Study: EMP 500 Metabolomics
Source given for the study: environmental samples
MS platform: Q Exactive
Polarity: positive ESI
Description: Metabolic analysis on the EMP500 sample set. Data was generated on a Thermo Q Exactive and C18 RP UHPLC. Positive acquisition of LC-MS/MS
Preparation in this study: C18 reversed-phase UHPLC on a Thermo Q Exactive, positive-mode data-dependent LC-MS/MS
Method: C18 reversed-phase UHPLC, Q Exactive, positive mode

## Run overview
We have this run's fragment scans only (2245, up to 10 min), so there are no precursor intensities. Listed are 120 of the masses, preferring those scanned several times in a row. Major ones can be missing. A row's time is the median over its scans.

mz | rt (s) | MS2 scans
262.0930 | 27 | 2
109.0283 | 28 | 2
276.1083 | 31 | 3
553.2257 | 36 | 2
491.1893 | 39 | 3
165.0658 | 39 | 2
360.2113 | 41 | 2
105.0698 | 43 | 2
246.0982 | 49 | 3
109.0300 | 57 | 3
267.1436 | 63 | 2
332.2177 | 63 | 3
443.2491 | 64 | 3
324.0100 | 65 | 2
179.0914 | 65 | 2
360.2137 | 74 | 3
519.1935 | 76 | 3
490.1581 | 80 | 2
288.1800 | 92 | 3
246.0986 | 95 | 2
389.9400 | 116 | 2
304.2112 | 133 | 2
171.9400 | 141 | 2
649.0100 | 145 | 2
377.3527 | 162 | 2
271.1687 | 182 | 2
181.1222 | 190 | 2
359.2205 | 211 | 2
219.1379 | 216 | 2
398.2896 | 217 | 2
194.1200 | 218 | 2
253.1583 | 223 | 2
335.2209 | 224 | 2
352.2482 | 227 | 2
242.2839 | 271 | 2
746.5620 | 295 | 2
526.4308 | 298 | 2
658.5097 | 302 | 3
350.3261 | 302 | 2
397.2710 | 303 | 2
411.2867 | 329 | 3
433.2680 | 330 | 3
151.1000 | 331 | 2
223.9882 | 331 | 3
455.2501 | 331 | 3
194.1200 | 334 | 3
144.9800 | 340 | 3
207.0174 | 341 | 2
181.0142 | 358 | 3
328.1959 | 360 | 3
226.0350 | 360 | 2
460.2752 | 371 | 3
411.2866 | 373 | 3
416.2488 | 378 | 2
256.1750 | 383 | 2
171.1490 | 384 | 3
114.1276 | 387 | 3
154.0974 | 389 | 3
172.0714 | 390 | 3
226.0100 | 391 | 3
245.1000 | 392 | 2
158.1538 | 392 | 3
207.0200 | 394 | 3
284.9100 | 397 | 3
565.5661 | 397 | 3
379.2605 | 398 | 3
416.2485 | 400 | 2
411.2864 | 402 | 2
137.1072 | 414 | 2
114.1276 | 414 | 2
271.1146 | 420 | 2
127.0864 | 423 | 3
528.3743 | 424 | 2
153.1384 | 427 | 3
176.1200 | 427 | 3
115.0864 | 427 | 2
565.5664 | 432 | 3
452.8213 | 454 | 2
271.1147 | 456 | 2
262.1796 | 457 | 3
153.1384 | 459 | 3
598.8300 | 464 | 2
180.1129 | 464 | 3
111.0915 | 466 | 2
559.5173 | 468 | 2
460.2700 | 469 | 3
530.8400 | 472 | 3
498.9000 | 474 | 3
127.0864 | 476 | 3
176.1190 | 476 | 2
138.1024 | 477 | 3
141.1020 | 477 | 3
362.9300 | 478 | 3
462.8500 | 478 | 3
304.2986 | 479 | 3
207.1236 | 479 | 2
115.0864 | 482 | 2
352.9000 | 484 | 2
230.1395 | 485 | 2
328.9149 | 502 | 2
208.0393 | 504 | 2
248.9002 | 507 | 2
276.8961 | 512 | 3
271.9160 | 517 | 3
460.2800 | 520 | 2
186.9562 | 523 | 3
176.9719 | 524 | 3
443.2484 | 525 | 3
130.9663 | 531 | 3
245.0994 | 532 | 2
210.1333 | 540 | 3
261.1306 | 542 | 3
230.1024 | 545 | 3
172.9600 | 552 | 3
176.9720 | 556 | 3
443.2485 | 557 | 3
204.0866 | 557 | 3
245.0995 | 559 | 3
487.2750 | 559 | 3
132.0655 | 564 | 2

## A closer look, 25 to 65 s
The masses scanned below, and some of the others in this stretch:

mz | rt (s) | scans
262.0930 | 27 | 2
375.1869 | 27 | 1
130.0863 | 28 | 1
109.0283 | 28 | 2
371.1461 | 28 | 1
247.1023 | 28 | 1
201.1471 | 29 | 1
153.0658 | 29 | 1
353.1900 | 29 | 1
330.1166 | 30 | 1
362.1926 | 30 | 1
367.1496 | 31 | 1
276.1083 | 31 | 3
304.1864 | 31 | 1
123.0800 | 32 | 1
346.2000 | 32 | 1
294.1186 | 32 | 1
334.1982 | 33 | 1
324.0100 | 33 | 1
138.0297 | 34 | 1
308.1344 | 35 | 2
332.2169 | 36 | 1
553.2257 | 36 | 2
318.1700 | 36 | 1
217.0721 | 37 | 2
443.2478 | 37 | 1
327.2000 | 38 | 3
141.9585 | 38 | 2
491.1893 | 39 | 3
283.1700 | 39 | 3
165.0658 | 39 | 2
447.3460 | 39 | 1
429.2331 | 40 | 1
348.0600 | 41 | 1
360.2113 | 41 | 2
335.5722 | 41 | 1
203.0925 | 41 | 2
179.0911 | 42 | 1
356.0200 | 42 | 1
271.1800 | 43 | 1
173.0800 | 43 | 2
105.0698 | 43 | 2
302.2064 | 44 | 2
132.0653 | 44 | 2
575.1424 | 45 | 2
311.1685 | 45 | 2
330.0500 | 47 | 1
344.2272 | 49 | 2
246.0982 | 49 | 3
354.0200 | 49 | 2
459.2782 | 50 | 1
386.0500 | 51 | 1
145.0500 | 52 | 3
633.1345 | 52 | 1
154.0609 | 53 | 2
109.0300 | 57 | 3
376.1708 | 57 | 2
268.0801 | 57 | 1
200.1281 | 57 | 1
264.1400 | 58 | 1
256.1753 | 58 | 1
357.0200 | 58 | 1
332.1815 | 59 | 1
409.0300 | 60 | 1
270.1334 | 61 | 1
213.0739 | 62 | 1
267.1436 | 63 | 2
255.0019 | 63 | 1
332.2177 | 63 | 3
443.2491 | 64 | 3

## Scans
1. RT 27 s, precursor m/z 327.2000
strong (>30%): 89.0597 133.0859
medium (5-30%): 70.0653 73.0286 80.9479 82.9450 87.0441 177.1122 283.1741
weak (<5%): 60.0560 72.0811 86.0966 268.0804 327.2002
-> Fragments with one fitting formula: 89.0597 C4H9O2+, 87.0441 C4H7O2+, 73.0286 C3H5O2+, 70.0653 C4H8N+. No confident formula. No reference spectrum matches.

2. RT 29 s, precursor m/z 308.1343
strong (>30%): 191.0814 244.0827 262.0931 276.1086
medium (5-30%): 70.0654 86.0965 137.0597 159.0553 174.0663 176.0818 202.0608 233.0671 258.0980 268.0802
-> C13H18N5O4+; most likely C13H17N5O4 as [M+H]+. No structure assigned. (p = 0.78).
Fragment ions: 70.0654 C4H8N+; 86.0965 C5H12N+; 137.0597 C8H9O2+; 159.0553 C9H7N2O+; 174.0663 C9H8N3O+; 176.0818 C9H10N3O+; 191.0814 C10H11N2O2+; 202.0608 C10H8N3O2+; 233.0671 C10H9N4O3+ (C3H9NO lost); 244.0827 C11H10N5O2+; 258.0980 C12H12N5O2+; 262.0931 C11H12N5O3+ (C2H6O lost); 276.1086 C12H14N5O3+ (CH4O lost)

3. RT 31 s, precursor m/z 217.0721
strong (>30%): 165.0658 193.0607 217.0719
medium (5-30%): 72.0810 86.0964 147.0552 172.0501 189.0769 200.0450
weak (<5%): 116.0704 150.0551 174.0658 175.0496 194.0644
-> Ion formula probably C10H9N4O2+.

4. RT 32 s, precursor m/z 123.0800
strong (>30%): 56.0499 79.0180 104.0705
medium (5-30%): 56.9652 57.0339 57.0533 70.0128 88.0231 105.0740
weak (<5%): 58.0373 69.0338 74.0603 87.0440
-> C8H11O+; most likely C8H10O as [M+H]+. No structure assigned. Some main peaks are unassigned, so the spectrum may be mixed.

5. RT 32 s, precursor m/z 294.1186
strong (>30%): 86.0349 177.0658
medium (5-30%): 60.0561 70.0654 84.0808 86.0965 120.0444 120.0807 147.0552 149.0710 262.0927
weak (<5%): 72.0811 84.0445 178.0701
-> Ion formula probably C11H20NO8+. A better scan would help confirm this. Some main peaks are unassigned, so the spectrum may be mixed.

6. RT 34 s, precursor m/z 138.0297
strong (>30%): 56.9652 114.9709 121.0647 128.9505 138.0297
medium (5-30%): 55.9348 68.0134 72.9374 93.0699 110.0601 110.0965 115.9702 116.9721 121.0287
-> Fragments with one fitting formula: 68.0134 C3H2NO+. No confident formula. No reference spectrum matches.

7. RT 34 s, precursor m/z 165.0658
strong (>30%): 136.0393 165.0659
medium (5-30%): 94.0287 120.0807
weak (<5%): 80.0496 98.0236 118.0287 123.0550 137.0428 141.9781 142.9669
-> [M+H]+ of C8H8N2O2; best candidate, uncertain: O=C1CCNC(=O)c2[nH]ccc21. (p = 0.53).
Fragment ions: 94.0287 C5H4NO+ (C3H5NO lost); 118.0287 C7H4NO+ (CH5NO lost); 136.0393 C7H6NO2+ (CH3N lost); 165.0659 C8H9N2O2+ (precursor)
Candidates for C8H8N2O2 [M+H]+, with the chance of each: O=C1CCNC(=O)c2[nH]ccc21, p=0.53; 6-(1H-pyrrol-2-yl)-2,3-dihydro-1,3-oxazin-4-one, O=C1C=C(c2ccc[nH]2)OCN1, p=0.04; 1,5,6,7-tetrahydropyrrolo[3,2-c]azepine-4,8-dione, O=C1NCCC(=O)c2[nH]ccc21, p=0.04; not listed, p=0.39

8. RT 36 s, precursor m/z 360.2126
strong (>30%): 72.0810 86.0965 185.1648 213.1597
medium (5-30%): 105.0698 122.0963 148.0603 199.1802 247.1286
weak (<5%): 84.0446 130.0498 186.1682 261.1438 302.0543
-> C16H30N3O6+; most likely C16H29N3O6 as [M+H]+. No structure assigned. (p = 0.97).
Fragment ions: 72.0810 C4H10N+; 86.0965 C5H12N+; 105.0698 C8H9+; 122.0963 C8H12N+; 130.0498 C5H8NO3+; 148.0603 C5H10NO4+; 185.1648 C10H21N2O+; 199.1802 C11H23N2O+; 213.1597 C11H21N2O2+; 247.1286 C10H19N2O5+
Candidates for C16H29N3O6 [M+H]+, with the chance of each: Leu-Val-Glu, CC(C)CC(N)C(=O)NC(C(=O)NC(CCC(=O)O)C(=O)O)C(C)C, p=0.18; Ile-Val-Glu, CCC(C)C(N)C(=O)NC(C(=O)NC(CCC(=O)O)C(=O)O)C(C)C, p=0.09; Val-Leu-Glu, CC(C)CC(NC(=O)C(N)C(C)C)C(=O)NC(CCC(=O)O)C(=O)O, p=0.04; not listed, p=0.69

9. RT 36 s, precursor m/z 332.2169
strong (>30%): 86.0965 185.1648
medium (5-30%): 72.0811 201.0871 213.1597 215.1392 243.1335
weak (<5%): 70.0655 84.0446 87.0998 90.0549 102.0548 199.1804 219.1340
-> Tentatively Leu-Val-Thr, CC(C)CC(N)C(=O)NC(C(=O)NC(C(=O)O)C(C)O)C(C)C or a related isomer (C15H29N3O5, [M+H]+). (p = 0.50).
Fragment ions: 72.0811 C4H10N+; 86.0965 C5H12N+; 185.1648 C10H21N2O+; 199.1804 C11H23N2O+; 201.0871 C8H13N2O4+; 213.1597 C11H21N2O2+; 215.1392 C10H19N2O3+; 243.1335 C11H19N2O4+ (C4H11NO lost)
Candidates for C15H29N3O5 [M+H]+, with the chance of each: Leu-Val-Thr, CC(C)CC(N)C(=O)NC(C(=O)NC(C(=O)O)C(C)O)C(C)C, p=0.09; Val-Leu-Thr, CC(C)CC(NC(=O)C(N)C(C)C)C(=O)NC(C(=O)O)C(C)O, p=0.05; Ile-Val-Thr, CCC(C)C(N)C(=O)NC(C(=O)NC(C(=O)O)C(C)O)C(C)C, p=0.04; not listed, p=0.82

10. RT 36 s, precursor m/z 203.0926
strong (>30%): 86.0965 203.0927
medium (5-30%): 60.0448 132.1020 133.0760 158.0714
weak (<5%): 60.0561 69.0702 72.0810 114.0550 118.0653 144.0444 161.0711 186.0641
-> C10H11N4O+; most likely C10H10N4O as [M+H]+. No structure assigned. Some main peaks are unassigned, so the spectrum may be mixed.

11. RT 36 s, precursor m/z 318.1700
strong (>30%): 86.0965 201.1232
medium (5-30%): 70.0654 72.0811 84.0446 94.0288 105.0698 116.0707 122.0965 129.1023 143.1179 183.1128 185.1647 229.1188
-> Fragments with one fitting formula: 143.1179 C7H15N2O+, 129.1023 C6H13N2O+, 122.0965 C8H12N+, 116.0707 C5H10NO2+, 105.0698 C8H9+, 86.0965 C5H12N+, 84.0446 C4H6NO+, 72.0811 C4H10N+, 70.0654 C4H8N+. No confident formula. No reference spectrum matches.

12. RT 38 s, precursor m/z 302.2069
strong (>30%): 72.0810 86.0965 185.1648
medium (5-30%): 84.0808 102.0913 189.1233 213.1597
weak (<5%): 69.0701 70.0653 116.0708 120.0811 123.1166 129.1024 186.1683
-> Tentatively Ile-Val-Ala, CCC(C)C(N)C(=O)NC(C(=O)NC(C)C(=O)O)C(C)C or a related isomer (C14H27N3O4, [M+H]+). (p = 0.51). Likely class: Polypeptides.
Fragment ions: 72.0810 C4H10N+; 84.0808 C5H10N+; 86.0965 C5H12N+; 102.0913 C5H12NO+; 185.1648 C10H21N2O+; 189.1233 C8H17N2O3+; 213.1597 C11H21N2O2+ (C3H7NO2 lost)
Candidates for C14H27N3O4 [M+H]+, with the chance of each: Ile-Val-Ala, CCC(C)C(N)C(=O)NC(C(=O)NC(C)C(=O)O)C(C)C, p=0.24; Val-Ile-Ala, CCC(C)C(NC(=O)C(N)C(C)C)C(=O)NC(C)C(=O)O, p=0.04; Leu-Val-Ala, CC(C)CC(N)C(=O)NC(C(=O)NC(C)C(=O)O)C(C)C, p=0.03; not listed, p=0.69

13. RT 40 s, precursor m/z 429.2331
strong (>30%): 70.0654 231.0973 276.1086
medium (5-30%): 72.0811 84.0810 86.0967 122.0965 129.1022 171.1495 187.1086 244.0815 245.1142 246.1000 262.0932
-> Ion formula probably C19H33N4O7+. (p = 0.80).
Fragment ions: 70.0654 C4H8N+; 72.0811 C4H10N+; 84.0810 C5H10N+; 86.0967 C5H12N+; 122.0965 C8H12N+; 129.1022 C6H13N2O+; 171.1495 C9H19N2O+; 187.1086 C8H15N2O3+; 231.0973 C9H15N2O5+; 244.0815 C10H14NO6+; 245.1142 C10H17N2O5+; 262.0932 C10H16NO7+; 276.1086 C11H18NO7+

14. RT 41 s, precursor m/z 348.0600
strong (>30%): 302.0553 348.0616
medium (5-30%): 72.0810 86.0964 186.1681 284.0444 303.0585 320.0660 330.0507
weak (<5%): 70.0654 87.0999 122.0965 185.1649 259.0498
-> Ion formula probably C15H14ClF3NO3+. (p = 0.59).
Fragment ions: 70.0654 C4H8N+; 72.0810 C4H10N+; 86.0964 C5H12N+; 122.0965 C8H12N+; 284.0444 C14H10ClF3N+ (CH2O2 + H2O lost); 302.0553 C14H12ClF3NO+ (CH2O2 lost); 320.0660 C14H14ClF3NO2+ (CO lost); 330.0507 C15H12ClF3NO2+ (H2O lost); 348.0616 C15H14ClF3NO3+ (precursor)

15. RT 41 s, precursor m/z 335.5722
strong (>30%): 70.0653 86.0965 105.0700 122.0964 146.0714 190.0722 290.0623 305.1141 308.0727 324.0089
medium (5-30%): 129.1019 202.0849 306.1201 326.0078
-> Fragments with one fitting formula: 122.0964 C8H12N+, 105.0700 C8H9+, 86.0965 C5H12N+, 70.0653 C4H8N+. No confident formula. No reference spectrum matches.

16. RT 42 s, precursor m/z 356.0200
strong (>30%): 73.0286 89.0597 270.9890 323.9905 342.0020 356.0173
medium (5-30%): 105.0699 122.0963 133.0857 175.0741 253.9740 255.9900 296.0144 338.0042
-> Fragments with one fitting formula: 122.0963 C8H12N+, 105.0699 C8H9+, 89.0597 C4H9O2+, 73.0286 C3H5O2+. No confident formula. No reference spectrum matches.

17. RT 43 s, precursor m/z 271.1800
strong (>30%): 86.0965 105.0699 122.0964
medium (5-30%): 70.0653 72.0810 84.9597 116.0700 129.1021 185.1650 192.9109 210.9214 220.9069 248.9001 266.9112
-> C17H23N2O+; most likely C17H22N2O as [M+H]+. No structure assigned. (p = 0.87).
Fragment ions: 70.0653 C4H8N+; 72.0810 C4H10N+; 86.0965 C5H12N+; 105.0699 C8H9+; 122.0964 C8H12N+; 129.1021 C6H13N2O+

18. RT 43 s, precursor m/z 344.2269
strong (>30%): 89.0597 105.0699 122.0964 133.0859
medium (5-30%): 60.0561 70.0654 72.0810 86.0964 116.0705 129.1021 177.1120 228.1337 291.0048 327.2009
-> Ion formula probably C14H34NO8+. (p = 0.67).
Fragment ions: 89.0597 C4H9O2+; 105.0699 C8H9+; 133.0859 C6H13O3+; 177.1120 C8H17O4+; 327.2009 C14H31O8+ (NH3 lost)

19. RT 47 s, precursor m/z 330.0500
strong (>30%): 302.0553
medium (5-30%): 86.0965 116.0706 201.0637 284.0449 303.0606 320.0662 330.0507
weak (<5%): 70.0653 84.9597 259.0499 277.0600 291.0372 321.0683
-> Precursor loses CO to 302.0553, CH2O2 to 284.0449. Fragments with one fitting formula: 116.0706 C5H10NO2+, 86.0965 C5H12N+. No confident formula. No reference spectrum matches.

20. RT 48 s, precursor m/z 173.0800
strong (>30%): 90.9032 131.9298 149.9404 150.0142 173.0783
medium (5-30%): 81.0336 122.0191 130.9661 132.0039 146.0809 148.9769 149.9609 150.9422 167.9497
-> Fragments with one fitting formula: 81.0336 C5H5O+. No confident formula. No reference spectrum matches.

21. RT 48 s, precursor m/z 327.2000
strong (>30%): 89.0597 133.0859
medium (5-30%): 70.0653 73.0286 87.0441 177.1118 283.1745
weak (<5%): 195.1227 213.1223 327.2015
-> [M+H]+ of C14H30O8, probably heptaethylene glycol, OCCOCCOCCOCCOCCOCCOCCO. (p = 0.74). Likely class: Organooxygen compounds.
Fragment ions: 73.0286 C3H5O2+; 87.0441 C4H7O2+; 89.0597 C4H9O2+; 133.0859 C6H13O3+; 177.1118 C8H17O4+; 283.1745 C12H27O7+ (C2H4O lost); 327.2015 C14H31O8+ (precursor)
Candidates for C14H30O8 [M+H]+, with the chance of each: heptaethylene glycol, OCCOCCOCCOCCOCCOCCOCCO, p=0.74; not listed, p=0.26

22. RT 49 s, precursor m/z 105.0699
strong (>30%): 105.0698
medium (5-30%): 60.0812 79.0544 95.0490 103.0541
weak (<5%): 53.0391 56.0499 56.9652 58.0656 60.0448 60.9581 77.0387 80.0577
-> Ion formula C8H9+; adduct and structure open.

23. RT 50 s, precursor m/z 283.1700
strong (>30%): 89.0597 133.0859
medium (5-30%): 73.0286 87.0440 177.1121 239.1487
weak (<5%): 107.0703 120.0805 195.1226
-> Fragments with one fitting formula: 89.0597 C4H9O2+, 87.0440 C4H7O2+, 73.0286 C3H5O2+. No confident formula. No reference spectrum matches.

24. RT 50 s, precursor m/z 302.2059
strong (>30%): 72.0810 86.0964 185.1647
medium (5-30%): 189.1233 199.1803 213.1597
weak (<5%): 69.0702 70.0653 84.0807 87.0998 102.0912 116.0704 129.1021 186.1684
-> Tentatively Ile-Val-Ala, CCC(C)C(N)C(=O)NC(C(=O)NC(C)C(=O)O)C(C)C or a related isomer (C14H27N3O4, [M+H]+). (p = 0.51). Likely class: Polypeptides.
Fragment ions: 72.0810 C4H10N+; 86.0964 C5H12N+; 116.0704 C5H10NO2+; 185.1647 C10H21N2O+; 189.1233 C8H17N2O3+; 199.1803 C11H23N2O+; 213.1597 C11H21N2O2+ (C3H7NO2 lost)
Candidates for C14H27N3O4 [M+H]+, with the chance of each: Ile-Val-Ala, CCC(C)C(N)C(=O)NC(C(=O)NC(C)C(=O)O)C(C)C, p=0.24; Val-Ile-Ala, CCC(C)C(NC(=O)C(N)C(C)C)C(=O)NC(C)C(=O)O, p=0.04; Leu-Val-Ala, CC(C)CC(N)C(=O)NC(C(=O)NC(C)C(=O)O)C(C)C, p=0.03; not listed, p=0.69

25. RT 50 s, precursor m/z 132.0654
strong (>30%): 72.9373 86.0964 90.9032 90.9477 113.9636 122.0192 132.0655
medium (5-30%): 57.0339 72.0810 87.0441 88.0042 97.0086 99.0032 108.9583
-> Ion formula probably C5H10NO3+. Some main peaks are unassigned, so the spectrum may be mixed.

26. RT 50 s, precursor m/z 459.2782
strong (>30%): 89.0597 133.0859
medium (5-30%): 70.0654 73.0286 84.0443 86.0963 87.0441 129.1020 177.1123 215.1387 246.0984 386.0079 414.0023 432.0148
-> Fragments with one fitting formula: 89.0597 C4H9O2+, 87.0441 C4H7O2+, 86.0963 C5H12N+, 84.0443 C4H6NO+, 73.0286 C3H5O2+, 70.0654 C4H8N+. No confident formula. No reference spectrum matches.

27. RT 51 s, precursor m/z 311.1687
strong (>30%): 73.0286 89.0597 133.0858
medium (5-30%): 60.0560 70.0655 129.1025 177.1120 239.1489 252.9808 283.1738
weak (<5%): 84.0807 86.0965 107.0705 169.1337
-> [M+H]+ of C13H26O8; best candidate, uncertain: O=COCCOCCOCCOCCOCCOCCO. (p = 0.54).
Fragment ions: 73.0286 C3H5O2+; 89.0597 C4H9O2+; 133.0858 C6H13O3+; 177.1120 C8H17O4+; 239.1489 C10H23O6+ (C3H4O2 lost); 283.1738 C12H27O7+ (CO lost)
Candidates for C13H26O8 [M+H]+, with the chance of each: O=COCCOCCOCCOCCOCCOCCO, p=0.54; O=C(O)CCOCCOCCOCCOCCOCCO, p=0.05; not listed, p=0.41

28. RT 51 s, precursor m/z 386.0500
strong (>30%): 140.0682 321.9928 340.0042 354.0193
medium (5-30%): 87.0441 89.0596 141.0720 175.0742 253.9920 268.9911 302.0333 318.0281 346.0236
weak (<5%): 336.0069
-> Fragments with one fitting formula: 89.0596 C4H9O2+, 87.0441 C4H7O2+. No confident formula. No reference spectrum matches.

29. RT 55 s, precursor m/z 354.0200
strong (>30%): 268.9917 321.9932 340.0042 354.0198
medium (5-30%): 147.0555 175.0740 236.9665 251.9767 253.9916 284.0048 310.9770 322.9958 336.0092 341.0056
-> Precursor loses H2O to 336.0092, CH4O to 321.9932. Tentative formulas, best first: C15H11Cl2FN3O2+ 0.15. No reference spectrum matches.

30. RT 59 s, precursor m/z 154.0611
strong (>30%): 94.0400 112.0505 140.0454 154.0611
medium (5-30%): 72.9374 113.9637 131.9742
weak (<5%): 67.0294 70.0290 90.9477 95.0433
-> C6H8N3O2+; most likely C6H7N3O2 as [M+H]+. No structure assigned. (p = 0.99).
Fragment ions: 94.0400 C4H4N3+ (C2H4O2 lost); 112.0505 C4H6N3O+ (C2H2O lost); 140.0454 C5H6N3O2+ (CH2 lost); 154.0611 C6H8N3O2+ (precursor)
Candidates for C6H7N3O2 [M+H]+, with the chance of each: methyl 2-aminopyrimidine-4-carboxylate, COC(=O)c1ccnc(N)n1, p=0.35; Methyl 3-aminopyrazine-2-carboxylic acid, COC(=O)c1nccnc1N, p=0.13; not listed, p=0.52

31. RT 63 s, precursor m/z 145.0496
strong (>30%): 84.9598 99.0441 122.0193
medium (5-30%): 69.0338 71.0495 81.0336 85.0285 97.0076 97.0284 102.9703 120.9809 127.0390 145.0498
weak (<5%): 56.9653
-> Ion formula probably C6H9O4+. Some main peaks are unassigned, so the spectrum may be mixed.

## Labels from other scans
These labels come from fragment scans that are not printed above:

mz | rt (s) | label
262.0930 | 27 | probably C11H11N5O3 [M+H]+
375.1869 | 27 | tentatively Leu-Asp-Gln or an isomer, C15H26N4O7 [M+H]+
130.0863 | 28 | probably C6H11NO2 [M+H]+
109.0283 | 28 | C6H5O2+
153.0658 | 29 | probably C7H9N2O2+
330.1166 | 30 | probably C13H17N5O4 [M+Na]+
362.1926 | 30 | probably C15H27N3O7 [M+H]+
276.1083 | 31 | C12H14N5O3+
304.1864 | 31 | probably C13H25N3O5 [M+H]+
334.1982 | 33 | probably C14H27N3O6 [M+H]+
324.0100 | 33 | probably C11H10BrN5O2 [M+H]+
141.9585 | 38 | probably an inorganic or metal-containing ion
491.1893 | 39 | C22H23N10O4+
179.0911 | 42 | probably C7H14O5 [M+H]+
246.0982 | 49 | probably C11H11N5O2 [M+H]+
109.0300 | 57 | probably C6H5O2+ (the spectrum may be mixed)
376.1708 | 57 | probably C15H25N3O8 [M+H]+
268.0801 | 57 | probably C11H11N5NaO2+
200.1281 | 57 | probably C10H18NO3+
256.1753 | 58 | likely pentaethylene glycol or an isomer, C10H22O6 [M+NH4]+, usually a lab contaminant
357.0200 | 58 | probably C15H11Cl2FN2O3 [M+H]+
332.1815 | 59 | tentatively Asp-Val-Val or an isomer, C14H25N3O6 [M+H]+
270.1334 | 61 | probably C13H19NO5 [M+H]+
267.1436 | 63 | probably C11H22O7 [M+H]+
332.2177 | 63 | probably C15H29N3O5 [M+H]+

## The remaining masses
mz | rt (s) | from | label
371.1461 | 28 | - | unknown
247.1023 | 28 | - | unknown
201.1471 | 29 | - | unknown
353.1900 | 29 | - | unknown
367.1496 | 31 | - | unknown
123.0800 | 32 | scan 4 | probably C8H10O [M+H]+ (the spectrum may be mixed)
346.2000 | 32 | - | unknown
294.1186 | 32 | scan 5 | tentatively C11H20NO8+ (the spectrum may be mixed)
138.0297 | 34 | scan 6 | unknown
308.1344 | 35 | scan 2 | probably C13H17N5O4 [M+H]+
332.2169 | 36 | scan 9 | tentatively Leu-Val-Thr or an isomer, C15H29N3O5 [M+H]+
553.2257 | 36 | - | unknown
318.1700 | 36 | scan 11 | unknown
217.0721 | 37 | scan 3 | tentatively C10H9N4O2+
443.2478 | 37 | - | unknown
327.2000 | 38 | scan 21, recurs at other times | likely heptaethylene glycol, C14H30O8 [M+H]+, usually a lab contaminant (perhaps background, or a peak's tail)
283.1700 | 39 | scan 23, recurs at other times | unknown (perhaps background, or a peak's tail)
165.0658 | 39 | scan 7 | tentatively O=C1CCNC(=O)c2[nH]ccc21, C8H8N2O2 [M+H]+
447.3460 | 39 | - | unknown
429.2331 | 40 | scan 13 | tentatively C19H33N4O7+
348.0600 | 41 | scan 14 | tentatively C15H14ClF3NO3+
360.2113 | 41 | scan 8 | probably C16H29N3O6 [M+H]+
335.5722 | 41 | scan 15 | unknown
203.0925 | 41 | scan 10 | probably C10H10N4O [M+H]+ (the spectrum may be mixed)
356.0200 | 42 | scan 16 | unknown
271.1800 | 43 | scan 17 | probably C17H22N2O [M+H]+
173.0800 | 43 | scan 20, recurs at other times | unknown (perhaps background, or a peak's tail)
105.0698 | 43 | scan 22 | probably C8H9+
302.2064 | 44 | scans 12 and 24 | tentatively Ile-Val-Ala or an isomer, C14H27N3O4 [M+H]+
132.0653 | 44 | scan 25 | tentatively C5H10NO3+ (the spectrum may be mixed)
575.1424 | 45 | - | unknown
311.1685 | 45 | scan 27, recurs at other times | tentatively O=COCCOCCOCCOCCOCCOCCO, C13H26O8 [M+H]+, usually a lab contaminant (perhaps background, or a peak's tail)
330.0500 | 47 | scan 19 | unknown
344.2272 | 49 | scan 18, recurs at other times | tentatively C14H34NO8+ (perhaps background, or a peak's tail)
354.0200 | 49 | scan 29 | unknown
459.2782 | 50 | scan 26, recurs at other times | unknown (perhaps background, or a peak's tail)
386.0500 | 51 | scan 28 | unknown
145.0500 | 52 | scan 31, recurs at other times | tentatively C6H9O4+ (the spectrum may be mixed) (perhaps background, or a peak's tail)
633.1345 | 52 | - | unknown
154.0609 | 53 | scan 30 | probably C6H7N3O2 [M+H]+
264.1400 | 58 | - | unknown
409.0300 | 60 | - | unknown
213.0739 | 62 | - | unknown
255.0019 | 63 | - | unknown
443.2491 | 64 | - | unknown